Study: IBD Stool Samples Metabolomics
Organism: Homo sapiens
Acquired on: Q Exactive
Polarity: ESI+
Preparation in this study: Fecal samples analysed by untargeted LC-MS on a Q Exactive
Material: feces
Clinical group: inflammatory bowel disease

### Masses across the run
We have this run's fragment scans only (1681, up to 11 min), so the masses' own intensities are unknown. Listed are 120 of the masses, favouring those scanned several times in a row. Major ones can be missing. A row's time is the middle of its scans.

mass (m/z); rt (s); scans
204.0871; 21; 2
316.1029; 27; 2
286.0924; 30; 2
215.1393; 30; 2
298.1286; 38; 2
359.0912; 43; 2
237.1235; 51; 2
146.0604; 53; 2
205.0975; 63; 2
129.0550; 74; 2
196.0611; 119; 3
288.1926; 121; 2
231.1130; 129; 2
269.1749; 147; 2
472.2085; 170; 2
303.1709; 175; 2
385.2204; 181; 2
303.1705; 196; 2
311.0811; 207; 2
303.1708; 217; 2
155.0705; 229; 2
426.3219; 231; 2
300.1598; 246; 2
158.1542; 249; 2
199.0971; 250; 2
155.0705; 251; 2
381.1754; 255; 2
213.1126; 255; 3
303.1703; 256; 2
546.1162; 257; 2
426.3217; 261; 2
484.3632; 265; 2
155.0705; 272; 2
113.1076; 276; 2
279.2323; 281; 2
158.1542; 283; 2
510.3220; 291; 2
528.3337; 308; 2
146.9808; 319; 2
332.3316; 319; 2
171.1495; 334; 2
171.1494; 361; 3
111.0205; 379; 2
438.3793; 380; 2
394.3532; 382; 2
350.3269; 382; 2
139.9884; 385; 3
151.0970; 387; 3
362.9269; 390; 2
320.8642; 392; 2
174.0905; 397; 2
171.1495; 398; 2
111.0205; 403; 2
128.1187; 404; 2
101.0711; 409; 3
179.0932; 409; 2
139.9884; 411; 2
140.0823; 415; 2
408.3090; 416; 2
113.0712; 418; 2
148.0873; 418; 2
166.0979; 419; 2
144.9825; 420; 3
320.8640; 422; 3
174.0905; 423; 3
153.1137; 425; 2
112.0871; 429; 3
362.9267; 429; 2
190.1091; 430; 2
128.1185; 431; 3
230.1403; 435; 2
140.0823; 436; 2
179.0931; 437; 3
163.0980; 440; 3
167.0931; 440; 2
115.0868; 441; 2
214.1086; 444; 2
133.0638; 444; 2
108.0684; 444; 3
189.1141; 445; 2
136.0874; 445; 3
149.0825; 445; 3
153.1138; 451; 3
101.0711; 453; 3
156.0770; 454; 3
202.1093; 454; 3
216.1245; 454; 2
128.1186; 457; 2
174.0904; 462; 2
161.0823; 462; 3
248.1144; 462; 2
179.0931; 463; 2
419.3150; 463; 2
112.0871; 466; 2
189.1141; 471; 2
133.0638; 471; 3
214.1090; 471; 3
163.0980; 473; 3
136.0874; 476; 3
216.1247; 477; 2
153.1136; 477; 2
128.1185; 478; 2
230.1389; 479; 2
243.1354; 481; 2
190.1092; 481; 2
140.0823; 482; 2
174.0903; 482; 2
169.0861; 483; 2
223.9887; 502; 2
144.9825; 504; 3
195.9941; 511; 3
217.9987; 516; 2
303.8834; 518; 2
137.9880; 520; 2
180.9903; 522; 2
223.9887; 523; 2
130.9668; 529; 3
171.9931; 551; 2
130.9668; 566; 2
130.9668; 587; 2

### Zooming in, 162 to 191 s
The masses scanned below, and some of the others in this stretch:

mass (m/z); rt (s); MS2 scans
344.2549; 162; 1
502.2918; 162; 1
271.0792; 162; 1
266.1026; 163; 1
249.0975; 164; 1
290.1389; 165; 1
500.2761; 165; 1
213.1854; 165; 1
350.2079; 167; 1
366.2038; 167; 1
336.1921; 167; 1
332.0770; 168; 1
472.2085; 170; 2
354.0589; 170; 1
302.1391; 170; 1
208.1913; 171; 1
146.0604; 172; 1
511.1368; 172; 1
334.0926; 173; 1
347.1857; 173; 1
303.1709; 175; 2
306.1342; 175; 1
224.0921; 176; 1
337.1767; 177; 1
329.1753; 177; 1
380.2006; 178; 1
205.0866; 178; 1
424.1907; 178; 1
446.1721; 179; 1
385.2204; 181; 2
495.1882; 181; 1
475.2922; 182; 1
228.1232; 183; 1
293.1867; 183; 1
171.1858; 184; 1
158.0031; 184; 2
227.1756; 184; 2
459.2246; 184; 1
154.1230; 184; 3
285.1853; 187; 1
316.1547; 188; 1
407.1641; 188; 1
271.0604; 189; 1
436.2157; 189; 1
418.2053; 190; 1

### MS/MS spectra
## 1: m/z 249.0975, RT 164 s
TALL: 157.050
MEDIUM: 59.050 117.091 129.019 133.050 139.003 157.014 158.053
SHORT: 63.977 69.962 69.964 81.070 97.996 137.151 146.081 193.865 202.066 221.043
C10H17O7+; most likely C10H16O7 as [M+H]+. No structure assigned. (p = 0.93).
Peak formulas, by exact mass: 157.050: C7H9O4+; 133.050: C5H9O4+; 129.019: C5H5O4+; 117.091: C6H13O2+; 81.070: C6H9+; 59.050: C3H7O+
Ranked candidates for C10H16O7 [M+H]+: 5-ethoxy-3-ethoxycarbonyl-3-hydroxy-5-oxopentanoic acid, CCOC(=O)CC(O)(CC(=O)O)C(=O)OCC: 0.17; CCOC(=O)CC(O)(CC(=O)OCC)C(=O)O: 0.16; something else: 0.67

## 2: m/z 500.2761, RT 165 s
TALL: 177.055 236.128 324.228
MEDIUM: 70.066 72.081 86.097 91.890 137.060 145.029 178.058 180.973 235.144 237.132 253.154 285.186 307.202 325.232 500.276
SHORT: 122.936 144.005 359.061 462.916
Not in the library, but it fragments like Di-feruloyl-spermidine (COc1cc(C=CC(=O)NCCCCNCCCNC(=O)C=Cc2ccc(O)c(OC)c2)ccc1O) offset by +2.0157 = +H2. Likely C27H37N3O6, observed as [M+H]+. The scaffold is a hypothesis.
Peak formulas, by exact mass: 500.276: C27H38N3O6+ (precursor); 324.228: C17H30N3O3+; 307.202: C17H27N2O3+; 236.128: C13H18NO3+; 177.055: C10H9O3+; 145.029: C9H5O2+

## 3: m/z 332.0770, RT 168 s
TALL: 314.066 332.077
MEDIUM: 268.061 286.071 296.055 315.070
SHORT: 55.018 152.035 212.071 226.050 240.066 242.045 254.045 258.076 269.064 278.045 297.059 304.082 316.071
Composition C16H14NO7+; not identified further. (p = 1.00).
Peak formulas, by exact mass: 332.077: C16H14NO7+ (precursor); 314.066: C16H12NO6+; 304.082: C15H14NO6+; 296.055: C16H10NO5+; 286.071: C15H12NO5+; 268.061: C15H10NO4+; 254.045: C14H8NO4+; 240.066: C14H10NO3+; 55.018: C3H3O+

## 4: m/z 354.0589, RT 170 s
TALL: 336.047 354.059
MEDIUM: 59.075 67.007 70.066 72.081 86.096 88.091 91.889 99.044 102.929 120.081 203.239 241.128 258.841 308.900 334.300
Composition C16H13NNaO7+; not identified further. Another ion of the same compound would help confirm this.

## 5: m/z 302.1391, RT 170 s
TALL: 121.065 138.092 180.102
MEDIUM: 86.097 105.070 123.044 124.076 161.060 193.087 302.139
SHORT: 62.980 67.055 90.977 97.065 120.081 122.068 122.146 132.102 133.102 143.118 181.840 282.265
Tentatively Dihydro-N-Caffeoyltyramine, O=C(CCc1ccc(O)c(O)c1)NCCc1ccc(O)cc1 (C17H19NO4, [M+H]+). (p = 0.65).
Peak formulas, by exact mass: 302.139: C17H20NO4+ (precursor); 193.087: C11H13O3+; 180.102: C10H14NO2+; 161.060: C10H9O2+; 138.092: C8H12NO+; 124.076: C7H10NO+; 123.044: C7H7O2+; 121.065: C8H9O+; 105.070: C8H9+; 86.097: C5H12N+
Ranked candidates for C17H19NO4 [M+H]+: Dihydro-N-Caffeoyltyramine, O=C(CCc1ccc(O)c(O)c1)NCCc1ccc(O)cc1: 0.65; O=CN1CCC2=C(CCC(=O)C2)C1Cc1ccc(O)c(O)c1: 0.12; something else: 0.23

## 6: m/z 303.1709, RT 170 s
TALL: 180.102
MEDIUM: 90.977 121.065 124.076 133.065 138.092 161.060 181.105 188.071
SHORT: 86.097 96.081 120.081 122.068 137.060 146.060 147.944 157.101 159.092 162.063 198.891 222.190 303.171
Ion formula probably C17H23N2O3+. (p = 0.53).
Peak formulas, by exact mass: 303.171: C17H23N2O3+ (precursor); 188.071: C11H10NO2+; 180.102: C10H14NO2+; 161.060: C10H9O2+; 138.092: C8H12NO+; 133.065: C9H9O+; 124.076: C7H10NO+; 121.065: C8H9O+

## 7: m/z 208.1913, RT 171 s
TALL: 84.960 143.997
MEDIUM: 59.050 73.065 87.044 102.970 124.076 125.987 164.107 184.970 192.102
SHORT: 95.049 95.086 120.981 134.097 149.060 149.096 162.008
Ion formula probably C10H26NO3+. The call may need more than this one scan. Some main peaks are unassigned, so the spectrum may be mixed.

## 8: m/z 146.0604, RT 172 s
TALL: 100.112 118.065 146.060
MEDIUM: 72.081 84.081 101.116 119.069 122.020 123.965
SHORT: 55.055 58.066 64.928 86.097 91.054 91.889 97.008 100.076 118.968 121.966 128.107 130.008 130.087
Composition C9H8NO+; not identified further. May be an in-source fragment.

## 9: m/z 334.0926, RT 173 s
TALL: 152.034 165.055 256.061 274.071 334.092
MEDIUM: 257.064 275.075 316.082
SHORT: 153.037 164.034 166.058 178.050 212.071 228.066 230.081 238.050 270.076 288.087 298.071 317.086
C16H16NO7+; most likely C16H15NO7 as [M+H]+. No structure assigned. (p = 0.84).
Peak formulas, by exact mass: 334.092: C16H16NO7+ (precursor); 316.082: C16H14NO6+; 274.071: C14H12NO5+; 256.061: C14H10NO4+; 228.066: C13H10NO3+; 212.071: C13H10NO2+; 165.055: C9H9O3+; 152.034: C7H6NO3+

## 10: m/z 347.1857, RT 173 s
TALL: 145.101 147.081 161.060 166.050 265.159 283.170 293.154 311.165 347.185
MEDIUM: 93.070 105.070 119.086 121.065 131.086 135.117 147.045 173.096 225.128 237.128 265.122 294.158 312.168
The ion is best explained as C20H27O5+.
Peak formulas, by exact mass: 347.185: C20H27O5+ (precursor); 311.165: C20H23O3+; 293.154: C20H21O2+; 283.170: C19H23O2+; 265.159: C19H21O+; 265.122: C18H17O2+; 237.128: C17H17O+; 225.128: C16H17O+; 173.096: C12H13O+; 161.060: C10H9O2+; 147.081: C10H11O+; 147.045: C9H7O2+; 145.101: C11H13+; 135.117: C10H15+; 131.086: C10H11+; 121.065: C8H9O+; 119.086: C9H11+; 105.070: C8H9+; 93.070: C7H9+

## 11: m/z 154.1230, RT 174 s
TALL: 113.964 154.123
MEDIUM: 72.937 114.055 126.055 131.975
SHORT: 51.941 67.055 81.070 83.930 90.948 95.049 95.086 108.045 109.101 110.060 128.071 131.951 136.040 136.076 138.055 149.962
Ion formula probably C9H16NO+. A better scan would help confirm this.

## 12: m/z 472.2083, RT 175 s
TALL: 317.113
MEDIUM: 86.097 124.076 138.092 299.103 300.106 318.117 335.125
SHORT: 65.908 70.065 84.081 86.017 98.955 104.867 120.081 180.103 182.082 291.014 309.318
Ion formula probably C24H30N3O7+. (p = 0.51).
Peak formulas, by exact mass: 335.125: C16H19N2O6+; 317.113: C16H17N2O5+; 299.103: C16H15N2O4+; 138.092: C8H12NO+; 124.076: C7H10NO+; 86.097: C5H12N+

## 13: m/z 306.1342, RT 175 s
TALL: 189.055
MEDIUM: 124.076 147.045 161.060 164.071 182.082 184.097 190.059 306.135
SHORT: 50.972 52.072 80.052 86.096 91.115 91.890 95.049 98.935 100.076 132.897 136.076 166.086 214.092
C16H20NO5+; most likely C16H19NO5 as [M+H]+. No structure assigned. (p = 0.94).
Peak formulas, by exact mass: 306.135: C16H20NO5+ (precursor); 189.055: C11H9O3+; 184.097: C9H14NO3+; 182.082: C9H12NO3+; 166.086: C9H12NO2+; 164.071: C9H10NO2+; 161.060: C10H9O2+; 147.045: C9H7O2+; 136.076: C8H10NO+; 124.076: C7H10NO+; 100.076: C5H10NO+
Ranked candidates for C16H19NO5 [M+H]+: CC(C)C(NC(=O)C=CC=Cc1ccc(O)c(O)c1)C(=O)O (in silico): 0.15; CC(C)C(NC(=O)C=CC=Cc1cc(O)cc(O)c1)C(=O)O (in silico): 0.06; something else: 0.79

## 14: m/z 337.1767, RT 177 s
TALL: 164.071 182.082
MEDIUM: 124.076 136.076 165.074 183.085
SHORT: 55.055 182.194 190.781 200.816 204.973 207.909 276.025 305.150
C17H25N2O5+; most likely C17H24N2O5 as [M+H]+. No structure assigned. A better scan would help confirm this. (p = 0.75).
Peak formulas, by exact mass: 305.150: C16H21N2O4+; 182.082: C9H12NO3+; 164.071: C9H10NO2+; 136.076: C8H10NO+; 124.076: C7H10NO+

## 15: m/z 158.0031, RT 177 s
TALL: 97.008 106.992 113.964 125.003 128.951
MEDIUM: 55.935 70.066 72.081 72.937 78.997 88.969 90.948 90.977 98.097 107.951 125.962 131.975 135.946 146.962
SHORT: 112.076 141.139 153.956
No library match. No formula scored well.

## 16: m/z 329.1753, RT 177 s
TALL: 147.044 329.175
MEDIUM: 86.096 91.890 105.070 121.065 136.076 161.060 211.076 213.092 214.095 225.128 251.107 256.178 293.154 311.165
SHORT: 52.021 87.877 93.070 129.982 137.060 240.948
Level 4: C20H25O4+.
Peak formulas, by exact mass: 329.175: C20H25O4+ (precursor); 311.165: C20H23O3+; 293.154: C20H21O2+; 251.107: C17H15O2+; 225.128: C16H17O+; 213.092: C14H13O2+; 211.076: C14H11O2+; 161.060: C10H9O2+; 147.044: C9H7O2+; 137.060: C8H9O2+; 121.065: C8H9O+; 105.070: C8H9+; 93.070: C7H9+

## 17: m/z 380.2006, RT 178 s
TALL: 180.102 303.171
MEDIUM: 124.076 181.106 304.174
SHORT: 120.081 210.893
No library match. Ranked ion formulas (unconfirmed): C19H30N3O3S+, score 0.77. If right, neutral C19H29N3O3S, [M+H]+. Assuming C19H30N3O3S+: assigned product ions: 303.171 C17H23N2O3+, 180.102 C10H14NO2+, 124.076 C7H10NO+.

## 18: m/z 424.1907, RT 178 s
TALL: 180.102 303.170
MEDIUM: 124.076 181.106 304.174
Ion formula probably C20H30N3O5S+. Another ion of the same compound would help confirm this. (p = 0.57).
Peak formulas, by exact mass: 303.170: C17H23N2O3+; 180.102: C10H14NO2+; 124.076: C7H10NO+

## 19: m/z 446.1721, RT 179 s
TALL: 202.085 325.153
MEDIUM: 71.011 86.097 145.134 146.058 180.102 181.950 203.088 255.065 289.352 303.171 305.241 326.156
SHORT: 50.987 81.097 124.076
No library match. Ranked ion formulas (unconfirmed): C20H29N3NaO5S+, score 0.09. Fragments with one fitting formula: 145.134 C7H17N2O+, 86.097 C5H12N+.

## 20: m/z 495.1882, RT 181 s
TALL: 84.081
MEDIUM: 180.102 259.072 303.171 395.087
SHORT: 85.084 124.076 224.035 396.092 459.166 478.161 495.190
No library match. Ranked ion formulas (unconfirmed): C25H27N4O7+, score 0.58. If right, neutral C25H26N4O7, [M+H]+. Assuming C25H27N4O7+: peaks explained: 395.087 C20H15N2O7+, 303.171 C17H23N2O3+, 259.072 C13H11N2O4+, 180.102 C10H14NO2+, 84.081 C5H10N+.

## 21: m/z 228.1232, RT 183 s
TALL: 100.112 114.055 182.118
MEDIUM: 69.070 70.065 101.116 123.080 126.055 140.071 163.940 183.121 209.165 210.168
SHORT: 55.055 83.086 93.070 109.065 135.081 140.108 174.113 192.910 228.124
C11H18NO4+; most likely C11H17NO4 as [M+H]+. No structure assigned. (p = 0.92).
Peak formulas, by exact mass: 228.124: C11H18NO4+ (precursor); 182.118: C10H16NO2+; 140.071: C7H10NO2+; 126.055: C6H8NO2+; 123.080: C8H11O+; 114.055: C5H8NO2+; 109.065: C7H9O+; 100.112: C6H14N+; 70.065: C4H8N+; 69.070: C5H9+
Ranked candidates for C11H17NO4 [M+H]+: 2-(2,6-dioxopiperidin-1-yl)-4-methylpentanoic acid, CC(C)CC(C(=O)O)N1C(=O)CCCC1=O: 0.14; 2-(2,6-dioxopiperidin-1-yl)-3-methylpentanoic acid, CCC(C)C(C(=O)O)N1C(=O)CCCC1=O: 0.14; 2-(2,6-dioxopiperidin-1-yl)hexanoic acid, CCCCC(C(=O)O)N1C(=O)CCCC1=O: 0.08; something else: 0.64

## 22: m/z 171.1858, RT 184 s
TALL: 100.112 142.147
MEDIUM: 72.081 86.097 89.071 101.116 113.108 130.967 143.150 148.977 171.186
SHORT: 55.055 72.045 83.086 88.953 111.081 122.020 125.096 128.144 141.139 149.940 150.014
C10H23N2+; most likely C10H22N2 as [M+H]+. No structure assigned. (p = 0.89).
Peak formulas, by exact mass: 171.186: C10H23N2+ (precursor); 128.144: C8H18N+; 113.108: C6H13N2+; 100.112: C6H14N+; 86.097: C5H12N+; 72.081: C4H10N+
Ranked candidates for C10H22N2 [M+H]+: N,N,N',N'-tetraethylethene-1,2-diamine, CCN(C=CN(CC)CC)CC: 0.17; something else: 0.83

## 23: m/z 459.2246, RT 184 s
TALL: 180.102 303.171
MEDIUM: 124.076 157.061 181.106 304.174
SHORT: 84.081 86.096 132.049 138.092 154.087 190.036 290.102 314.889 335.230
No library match. Ranked ion formulas (unconfirmed): C23H31N4O6+, score 0.42. Fragments with one fitting formula: 157.061 C6H9N2O3+, 124.076 C7H10NO+.

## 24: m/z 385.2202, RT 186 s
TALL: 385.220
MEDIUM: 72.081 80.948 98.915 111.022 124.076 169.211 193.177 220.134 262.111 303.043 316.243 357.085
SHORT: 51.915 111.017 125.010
Ion formula probably C18H34NaO7+. Another ion of the same compound would help confirm this.

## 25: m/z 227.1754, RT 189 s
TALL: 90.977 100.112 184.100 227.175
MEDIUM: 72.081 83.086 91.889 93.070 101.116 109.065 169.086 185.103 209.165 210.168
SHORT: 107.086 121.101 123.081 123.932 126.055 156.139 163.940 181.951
Ion formula probably C12H23N2O2+. A better scan would help confirm this.

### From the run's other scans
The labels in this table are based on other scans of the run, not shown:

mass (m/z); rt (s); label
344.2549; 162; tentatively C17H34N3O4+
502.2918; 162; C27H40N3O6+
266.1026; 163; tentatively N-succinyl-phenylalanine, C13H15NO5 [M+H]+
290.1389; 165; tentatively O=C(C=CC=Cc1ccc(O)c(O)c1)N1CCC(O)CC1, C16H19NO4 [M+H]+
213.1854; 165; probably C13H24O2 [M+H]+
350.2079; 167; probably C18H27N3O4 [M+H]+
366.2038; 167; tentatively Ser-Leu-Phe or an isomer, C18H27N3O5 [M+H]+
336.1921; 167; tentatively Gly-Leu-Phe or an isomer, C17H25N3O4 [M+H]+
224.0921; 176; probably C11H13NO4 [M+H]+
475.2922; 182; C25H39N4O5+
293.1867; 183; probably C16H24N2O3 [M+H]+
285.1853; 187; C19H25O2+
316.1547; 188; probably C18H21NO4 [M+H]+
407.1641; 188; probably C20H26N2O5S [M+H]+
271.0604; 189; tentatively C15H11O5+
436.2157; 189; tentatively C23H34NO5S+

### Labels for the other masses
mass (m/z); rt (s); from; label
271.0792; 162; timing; probably [M+Na]+ of the molecule that gives 249.0975 (C10H16O7)
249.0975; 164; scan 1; probably C10H16O7 [M+H]+
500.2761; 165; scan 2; probably C27H37N3O6 [M+H]+
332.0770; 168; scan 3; C16H14NO7+
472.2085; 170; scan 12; tentatively C24H30N3O7+
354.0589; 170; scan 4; probably C16H13NNaO7+
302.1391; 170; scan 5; tentatively Dihydro-N-Caffeoyltyramine, C17H19NO4 [M+H]+
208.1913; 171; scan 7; tentatively C10H26NO3+ (the spectrum may be mixed)
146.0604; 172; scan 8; probably C9H8NO+
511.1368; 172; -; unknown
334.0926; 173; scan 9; probably C16H15NO7 [M+H]+
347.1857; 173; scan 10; C20H27O5+
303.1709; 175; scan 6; tentatively C17H23N2O3+
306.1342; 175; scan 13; probably C16H19NO5 [M+H]+
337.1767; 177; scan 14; probably C17H24N2O5 [M+H]+
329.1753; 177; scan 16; C20H25O4+
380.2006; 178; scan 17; unknown
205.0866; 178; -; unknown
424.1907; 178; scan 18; tentatively C20H30N3O5S+
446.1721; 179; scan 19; unknown
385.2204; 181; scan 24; tentatively C18H34NaO7+
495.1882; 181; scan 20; unknown
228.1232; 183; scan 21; probably C11H17NO4 [M+H]+
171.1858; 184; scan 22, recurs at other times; probably C10H22N2 [M+H]+ (perhaps background, or a peak's tail)
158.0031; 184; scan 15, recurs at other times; unknown (perhaps background, or a peak's tail)
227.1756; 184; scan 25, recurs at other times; tentatively C12H23N2O2+ (perhaps background, or a peak's tail)
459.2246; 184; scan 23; unknown
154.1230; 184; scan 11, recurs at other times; tentatively C9H16NO+ (perhaps background, or a peak's tail)
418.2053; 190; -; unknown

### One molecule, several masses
- At 164 s, 2 masses probably come from one molecule, C10H16O7: 249.0975 [M+H]+ and 271.0792 [M+Na]+.